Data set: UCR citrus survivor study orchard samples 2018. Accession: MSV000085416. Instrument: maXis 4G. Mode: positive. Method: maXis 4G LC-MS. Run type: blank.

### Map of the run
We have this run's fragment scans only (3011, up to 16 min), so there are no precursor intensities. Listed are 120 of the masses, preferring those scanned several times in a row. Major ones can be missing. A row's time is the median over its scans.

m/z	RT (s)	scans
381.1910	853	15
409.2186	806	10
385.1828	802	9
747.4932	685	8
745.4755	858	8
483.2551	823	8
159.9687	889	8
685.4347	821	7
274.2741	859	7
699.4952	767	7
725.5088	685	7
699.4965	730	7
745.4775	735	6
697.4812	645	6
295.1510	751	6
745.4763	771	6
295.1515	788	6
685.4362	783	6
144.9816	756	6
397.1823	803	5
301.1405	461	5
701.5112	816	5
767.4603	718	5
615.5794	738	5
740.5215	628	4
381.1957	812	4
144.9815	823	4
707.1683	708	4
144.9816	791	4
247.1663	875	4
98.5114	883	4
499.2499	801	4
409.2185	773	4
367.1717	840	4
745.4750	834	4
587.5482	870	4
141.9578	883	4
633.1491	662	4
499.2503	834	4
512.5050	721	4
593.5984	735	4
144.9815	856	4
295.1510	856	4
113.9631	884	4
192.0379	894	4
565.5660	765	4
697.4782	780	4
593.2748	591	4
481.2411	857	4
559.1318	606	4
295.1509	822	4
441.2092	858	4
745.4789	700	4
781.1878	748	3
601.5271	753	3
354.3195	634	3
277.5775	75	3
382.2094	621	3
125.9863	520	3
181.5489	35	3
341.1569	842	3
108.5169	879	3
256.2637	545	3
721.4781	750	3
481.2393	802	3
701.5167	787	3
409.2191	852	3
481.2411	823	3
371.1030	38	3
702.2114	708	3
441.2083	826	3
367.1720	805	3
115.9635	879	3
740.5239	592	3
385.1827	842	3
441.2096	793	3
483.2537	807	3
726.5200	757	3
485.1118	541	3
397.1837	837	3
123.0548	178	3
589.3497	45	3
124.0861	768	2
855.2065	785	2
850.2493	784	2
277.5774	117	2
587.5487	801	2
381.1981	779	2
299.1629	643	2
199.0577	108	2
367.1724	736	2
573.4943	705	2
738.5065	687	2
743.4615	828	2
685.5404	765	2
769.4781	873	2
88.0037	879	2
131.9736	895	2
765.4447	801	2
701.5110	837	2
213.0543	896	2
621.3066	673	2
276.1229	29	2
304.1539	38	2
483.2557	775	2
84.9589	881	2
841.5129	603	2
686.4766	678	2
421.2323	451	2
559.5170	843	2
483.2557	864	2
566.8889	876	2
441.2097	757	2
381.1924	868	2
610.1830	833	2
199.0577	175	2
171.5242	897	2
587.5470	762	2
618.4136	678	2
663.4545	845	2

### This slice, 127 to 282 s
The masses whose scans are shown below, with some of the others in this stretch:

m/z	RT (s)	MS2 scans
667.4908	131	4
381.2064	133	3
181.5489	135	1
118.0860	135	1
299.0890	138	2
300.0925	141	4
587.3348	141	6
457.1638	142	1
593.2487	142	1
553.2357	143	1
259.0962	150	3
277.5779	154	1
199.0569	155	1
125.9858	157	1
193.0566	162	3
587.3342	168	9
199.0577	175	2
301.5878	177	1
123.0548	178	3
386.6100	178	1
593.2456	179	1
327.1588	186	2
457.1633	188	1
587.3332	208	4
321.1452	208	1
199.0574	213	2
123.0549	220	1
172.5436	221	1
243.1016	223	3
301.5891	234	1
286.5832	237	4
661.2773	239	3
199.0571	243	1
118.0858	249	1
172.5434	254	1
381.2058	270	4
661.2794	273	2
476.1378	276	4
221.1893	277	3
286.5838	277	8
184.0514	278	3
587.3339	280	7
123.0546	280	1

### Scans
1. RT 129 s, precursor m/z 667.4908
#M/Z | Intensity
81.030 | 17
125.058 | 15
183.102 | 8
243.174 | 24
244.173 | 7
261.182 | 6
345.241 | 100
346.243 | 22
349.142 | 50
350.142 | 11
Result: Tentative composition C40H68NaO6+. (p = 0.57)

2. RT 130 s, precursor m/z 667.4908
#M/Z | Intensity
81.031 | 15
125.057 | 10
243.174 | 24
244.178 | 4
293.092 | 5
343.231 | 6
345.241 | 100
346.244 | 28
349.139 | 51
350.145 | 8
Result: Tentative composition C40H68NaO6+. (p = 0.57)

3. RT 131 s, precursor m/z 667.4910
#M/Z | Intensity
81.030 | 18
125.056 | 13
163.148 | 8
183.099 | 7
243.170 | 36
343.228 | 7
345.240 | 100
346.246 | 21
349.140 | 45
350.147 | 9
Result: Tentative composition C40H68NaO6+. (p = 0.57)

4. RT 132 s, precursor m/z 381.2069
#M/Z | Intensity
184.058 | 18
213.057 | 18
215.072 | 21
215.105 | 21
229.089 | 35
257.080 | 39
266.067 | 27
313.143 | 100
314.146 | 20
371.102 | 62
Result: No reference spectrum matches. No confident formula. Neutral losses: C5H8 to 313.143.

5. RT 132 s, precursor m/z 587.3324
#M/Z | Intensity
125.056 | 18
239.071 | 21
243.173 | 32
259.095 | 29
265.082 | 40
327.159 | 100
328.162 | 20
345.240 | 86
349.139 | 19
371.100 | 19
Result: Ion C35H48NaO6+, likely [M+Na]+ of C35H48O6; structure open. A better scan would help confirm this. (p = 0.79)

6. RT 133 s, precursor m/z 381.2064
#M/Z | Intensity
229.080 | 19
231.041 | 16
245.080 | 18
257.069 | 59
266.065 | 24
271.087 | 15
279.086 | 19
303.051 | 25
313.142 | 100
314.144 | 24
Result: Tentative composition C24H29O4+. Much of the strong signal is not assigned to this ion.

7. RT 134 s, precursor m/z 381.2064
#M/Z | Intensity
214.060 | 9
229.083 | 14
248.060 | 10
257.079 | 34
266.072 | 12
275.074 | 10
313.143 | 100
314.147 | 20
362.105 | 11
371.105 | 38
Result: Tentative composition C24H29O4+. (p = 0.56)

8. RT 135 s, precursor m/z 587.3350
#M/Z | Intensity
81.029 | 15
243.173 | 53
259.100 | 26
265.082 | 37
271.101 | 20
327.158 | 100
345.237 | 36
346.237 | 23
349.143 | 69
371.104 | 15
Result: Ion C35H48NaO6+, likely [M+Na]+ of C35H48O6; structure open. A better scan would help confirm this. (p = 0.82)

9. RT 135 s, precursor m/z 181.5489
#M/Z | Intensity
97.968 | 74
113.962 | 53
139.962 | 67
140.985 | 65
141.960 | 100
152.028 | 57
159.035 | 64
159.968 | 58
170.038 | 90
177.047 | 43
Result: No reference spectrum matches. No confident formula.

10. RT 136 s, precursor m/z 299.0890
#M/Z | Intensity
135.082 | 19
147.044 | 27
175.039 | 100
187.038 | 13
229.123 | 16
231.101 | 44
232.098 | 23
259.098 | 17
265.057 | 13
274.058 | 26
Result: Tentative composition C15H16NaO5+.

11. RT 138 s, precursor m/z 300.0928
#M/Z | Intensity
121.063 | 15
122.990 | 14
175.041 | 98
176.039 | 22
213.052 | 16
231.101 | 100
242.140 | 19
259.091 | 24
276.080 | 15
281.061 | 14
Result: Tentative composition C15H16NaO5+. What was isolated is the M+1 isotope of that ion.

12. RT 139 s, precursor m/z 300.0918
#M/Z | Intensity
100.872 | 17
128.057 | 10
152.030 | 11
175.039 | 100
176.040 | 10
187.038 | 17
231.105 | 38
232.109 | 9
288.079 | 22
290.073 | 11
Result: Tentative composition C15H16NaO5+. What was isolated is the M+1 isotope of that ion. (p = 0.64)

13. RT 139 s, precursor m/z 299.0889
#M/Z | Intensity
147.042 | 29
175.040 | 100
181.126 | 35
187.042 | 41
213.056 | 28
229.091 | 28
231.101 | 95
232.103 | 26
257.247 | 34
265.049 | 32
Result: Tentative composition C15H16NaO5+. Much of the strong signal is not assigned to this ion.

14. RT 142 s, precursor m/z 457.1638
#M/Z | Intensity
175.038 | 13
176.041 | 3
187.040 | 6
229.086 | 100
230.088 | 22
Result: Tentative composition C28H25O6+. This ion alone may not settle the call. (p = 0.52)

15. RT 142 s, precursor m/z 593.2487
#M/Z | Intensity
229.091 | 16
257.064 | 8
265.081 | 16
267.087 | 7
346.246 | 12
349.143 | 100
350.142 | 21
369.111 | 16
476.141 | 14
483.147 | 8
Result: Best formula C33H34F2N2O6 as [M+H]+; not identified further.

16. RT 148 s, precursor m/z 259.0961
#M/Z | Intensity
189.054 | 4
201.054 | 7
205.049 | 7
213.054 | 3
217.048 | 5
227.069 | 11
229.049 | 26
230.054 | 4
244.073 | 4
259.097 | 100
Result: Composition C15H15O4+; not identified further. (p = 1.00) Class: Coumarins and derivatives.

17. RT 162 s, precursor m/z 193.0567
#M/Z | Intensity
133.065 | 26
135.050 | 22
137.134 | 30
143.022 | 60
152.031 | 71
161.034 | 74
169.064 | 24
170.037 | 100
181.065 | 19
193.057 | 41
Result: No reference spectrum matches. No confident formula.

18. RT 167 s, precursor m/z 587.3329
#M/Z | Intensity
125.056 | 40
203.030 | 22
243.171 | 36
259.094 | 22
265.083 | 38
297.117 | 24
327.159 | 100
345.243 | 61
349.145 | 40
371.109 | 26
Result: Tentative composition C35H48NaO6+. (p = 0.73)

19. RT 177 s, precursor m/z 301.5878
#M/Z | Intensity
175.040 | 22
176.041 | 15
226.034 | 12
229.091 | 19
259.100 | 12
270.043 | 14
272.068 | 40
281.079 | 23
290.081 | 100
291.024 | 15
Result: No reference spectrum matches. No confident formula.

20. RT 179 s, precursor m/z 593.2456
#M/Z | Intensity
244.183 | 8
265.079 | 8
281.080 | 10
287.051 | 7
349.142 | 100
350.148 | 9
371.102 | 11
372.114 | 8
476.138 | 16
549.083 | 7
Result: Formula only (level 4): C33H34F2N2O6, [M+H]+.

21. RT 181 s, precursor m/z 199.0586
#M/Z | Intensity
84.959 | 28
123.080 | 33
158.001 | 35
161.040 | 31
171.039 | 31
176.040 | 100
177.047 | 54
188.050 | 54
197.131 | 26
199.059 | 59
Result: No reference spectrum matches. No confident formula. By mass alone: 171.039 C6H7N2O4+.

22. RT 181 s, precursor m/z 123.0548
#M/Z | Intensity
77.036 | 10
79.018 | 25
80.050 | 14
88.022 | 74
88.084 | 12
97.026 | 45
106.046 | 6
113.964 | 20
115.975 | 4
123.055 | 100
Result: Tentative composition C6H7N2O+. A better scan would help confirm this.

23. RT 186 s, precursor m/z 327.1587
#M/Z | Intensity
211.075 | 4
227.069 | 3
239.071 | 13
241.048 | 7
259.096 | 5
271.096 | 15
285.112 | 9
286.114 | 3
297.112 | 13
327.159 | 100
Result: Ion C20H23O4+, likely [M+H]+ of C20H22O4; structure open. (p = 0.98).
Ranked candidates for C20H22O4 [M+H]+: 0.29 Dentatin, C=CC(C)(C)c1c2c(c(OC)c3ccc(=O)oc13)C=CC(C)(C)O2; 0.17 C=CC(C)(C)c1c(OC)c2c(c3ccc(=O)oc13)OC(C)(C)C=C2; 0.54 none of these

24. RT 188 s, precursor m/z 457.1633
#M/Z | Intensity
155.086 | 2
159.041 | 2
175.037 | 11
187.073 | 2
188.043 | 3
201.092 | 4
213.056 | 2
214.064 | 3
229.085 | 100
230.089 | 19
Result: Tentative composition C28H25O6+. This ion alone may not settle the call. (p = 0.53)

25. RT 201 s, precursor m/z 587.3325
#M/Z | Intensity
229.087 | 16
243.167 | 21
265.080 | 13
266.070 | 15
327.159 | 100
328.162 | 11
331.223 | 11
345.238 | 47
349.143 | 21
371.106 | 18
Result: Ion C35H48NaO6+, likely [M+Na]+ of C35H48O6; structure open. A better scan would help confirm this. (p = 0.77)

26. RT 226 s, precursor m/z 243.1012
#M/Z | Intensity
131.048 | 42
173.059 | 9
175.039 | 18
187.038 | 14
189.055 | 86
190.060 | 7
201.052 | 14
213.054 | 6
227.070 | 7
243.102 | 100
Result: Composition C15H15O3+; not identified further. (p = 1.00) Class: Coumarins and derivatives.

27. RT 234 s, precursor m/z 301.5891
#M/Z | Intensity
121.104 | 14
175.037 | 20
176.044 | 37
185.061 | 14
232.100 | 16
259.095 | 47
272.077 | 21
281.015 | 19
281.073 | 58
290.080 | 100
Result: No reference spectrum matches. No confident formula.

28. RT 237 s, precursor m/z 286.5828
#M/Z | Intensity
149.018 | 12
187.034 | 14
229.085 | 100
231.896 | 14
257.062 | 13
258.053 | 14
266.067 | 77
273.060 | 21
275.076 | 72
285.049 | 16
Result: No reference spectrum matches. No confident formula.

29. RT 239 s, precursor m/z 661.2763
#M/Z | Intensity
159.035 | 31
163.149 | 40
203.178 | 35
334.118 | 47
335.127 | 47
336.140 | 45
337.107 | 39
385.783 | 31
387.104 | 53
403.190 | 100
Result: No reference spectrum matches. No confident formula.

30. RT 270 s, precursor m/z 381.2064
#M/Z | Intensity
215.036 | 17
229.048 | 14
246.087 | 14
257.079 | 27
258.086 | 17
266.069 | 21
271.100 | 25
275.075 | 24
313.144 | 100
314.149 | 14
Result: Tentative composition C24H29O4+.

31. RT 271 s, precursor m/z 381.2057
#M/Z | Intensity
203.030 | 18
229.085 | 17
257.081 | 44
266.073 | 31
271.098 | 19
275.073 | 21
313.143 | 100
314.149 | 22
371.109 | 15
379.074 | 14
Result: Tentative composition C24H29O4+.

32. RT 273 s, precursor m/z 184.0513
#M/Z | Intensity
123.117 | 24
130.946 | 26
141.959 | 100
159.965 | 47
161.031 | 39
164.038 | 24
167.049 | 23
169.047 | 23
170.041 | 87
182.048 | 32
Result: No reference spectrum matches. No confident formula.

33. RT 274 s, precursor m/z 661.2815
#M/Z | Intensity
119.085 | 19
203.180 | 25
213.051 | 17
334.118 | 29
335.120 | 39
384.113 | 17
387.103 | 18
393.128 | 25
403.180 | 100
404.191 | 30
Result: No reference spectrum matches. Candidate ion formulas, none certain: C29H45N2O15+, score 0.26. By mass alone: 119.085 C9H11+.

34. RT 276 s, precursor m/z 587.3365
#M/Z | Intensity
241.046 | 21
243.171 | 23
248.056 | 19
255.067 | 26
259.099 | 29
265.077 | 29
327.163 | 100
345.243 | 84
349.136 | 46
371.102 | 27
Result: Tentative composition C35H48NaO6+. A better scan would help confirm this. Much of the strong signal is not assigned to this ion.

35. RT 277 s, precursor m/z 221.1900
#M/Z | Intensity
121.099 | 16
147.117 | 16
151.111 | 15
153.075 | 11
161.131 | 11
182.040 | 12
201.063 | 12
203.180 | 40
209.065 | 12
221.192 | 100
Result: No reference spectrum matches. No confident formula. Neutral losses: H2O to 203.180. By mass alone: 147.117 C11H15+.

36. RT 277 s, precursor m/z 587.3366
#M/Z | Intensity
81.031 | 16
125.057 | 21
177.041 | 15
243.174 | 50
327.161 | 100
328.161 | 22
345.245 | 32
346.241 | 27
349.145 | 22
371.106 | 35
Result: Tentative composition C35H48NaO6+. A better scan would help confirm this.

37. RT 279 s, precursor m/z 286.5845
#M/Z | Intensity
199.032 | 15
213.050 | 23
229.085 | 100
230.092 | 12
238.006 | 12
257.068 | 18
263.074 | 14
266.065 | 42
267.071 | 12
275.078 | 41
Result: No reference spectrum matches. No confident formula.

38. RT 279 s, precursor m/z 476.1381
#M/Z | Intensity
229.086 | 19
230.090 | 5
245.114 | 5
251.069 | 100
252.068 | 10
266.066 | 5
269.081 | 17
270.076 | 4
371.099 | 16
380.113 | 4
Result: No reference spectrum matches. No confident formula.

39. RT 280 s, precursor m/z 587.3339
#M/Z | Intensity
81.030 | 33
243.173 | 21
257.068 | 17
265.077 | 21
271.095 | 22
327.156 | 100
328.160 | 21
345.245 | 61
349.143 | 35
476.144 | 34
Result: Tentative composition C35H48NaO6+. A better scan would help confirm this.

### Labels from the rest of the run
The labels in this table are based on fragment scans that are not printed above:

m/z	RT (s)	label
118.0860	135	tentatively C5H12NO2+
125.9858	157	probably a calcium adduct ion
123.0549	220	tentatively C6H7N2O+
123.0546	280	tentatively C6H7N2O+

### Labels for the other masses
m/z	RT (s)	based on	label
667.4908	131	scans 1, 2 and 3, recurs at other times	tentatively C40H68NaO6+ (perhaps background, or a peak's tail)
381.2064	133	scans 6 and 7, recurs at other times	tentatively C24H29O4+ (the spectrum may be mixed) (perhaps background, or a peak's tail)
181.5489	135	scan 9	unknown
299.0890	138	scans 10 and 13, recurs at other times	tentatively C15H16NaO5+ (perhaps background, or a peak's tail)
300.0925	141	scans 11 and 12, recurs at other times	perhaps an isotope peak of C15H16NaO5+ (perhaps background, or a peak's tail)
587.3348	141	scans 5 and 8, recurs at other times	probably C35H48O6 [M+Na]+ (perhaps background, or a peak's tail)
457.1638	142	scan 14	tentatively C28H25O6+
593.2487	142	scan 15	probably C33H34F2N2O6 [M+H]+
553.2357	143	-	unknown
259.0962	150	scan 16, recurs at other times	C15H15O4+ (perhaps background, or a peak's tail)
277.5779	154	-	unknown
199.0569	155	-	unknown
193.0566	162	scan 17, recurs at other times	unknown (perhaps background, or a peak's tail)
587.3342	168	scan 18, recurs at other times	tentatively C35H48NaO6+ (perhaps background, or a peak's tail)
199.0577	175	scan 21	unknown
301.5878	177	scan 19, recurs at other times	unknown (perhaps background, or a peak's tail)
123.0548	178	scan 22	tentatively C6H7N2O+
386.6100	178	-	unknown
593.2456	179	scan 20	probably C33H34F2N2O6 [M+H]+
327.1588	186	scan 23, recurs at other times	probably C20H22O4 [M+H]+ (perhaps background, or a peak's tail)
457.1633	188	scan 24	tentatively C28H25O6+
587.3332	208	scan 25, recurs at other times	probably C35H48O6 [M+Na]+ (perhaps background, or a peak's tail)
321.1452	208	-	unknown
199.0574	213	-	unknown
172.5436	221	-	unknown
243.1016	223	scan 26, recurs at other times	C15H15O3+ (perhaps background, or a peak's tail)
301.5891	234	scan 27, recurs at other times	unknown (perhaps background, or a peak's tail)
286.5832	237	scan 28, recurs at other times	unknown (perhaps background, or a peak's tail)
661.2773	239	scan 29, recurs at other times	unknown (perhaps background, or a peak's tail)
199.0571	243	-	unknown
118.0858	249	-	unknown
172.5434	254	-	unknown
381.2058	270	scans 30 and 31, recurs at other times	tentatively C24H29O4+ (perhaps background, or a peak's tail)
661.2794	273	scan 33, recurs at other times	unknown (perhaps background, or a peak's tail)
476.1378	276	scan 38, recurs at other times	unknown (perhaps background, or a peak's tail)
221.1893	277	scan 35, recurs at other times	unknown (perhaps background, or a peak's tail)
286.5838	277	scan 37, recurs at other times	unknown (perhaps background, or a peak's tail)
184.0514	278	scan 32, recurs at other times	unknown (perhaps background, or a peak's tail)
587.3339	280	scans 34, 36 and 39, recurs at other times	tentatively C35H48NaO6+ (the spectrum may be mixed) (perhaps background, or a peak's tail)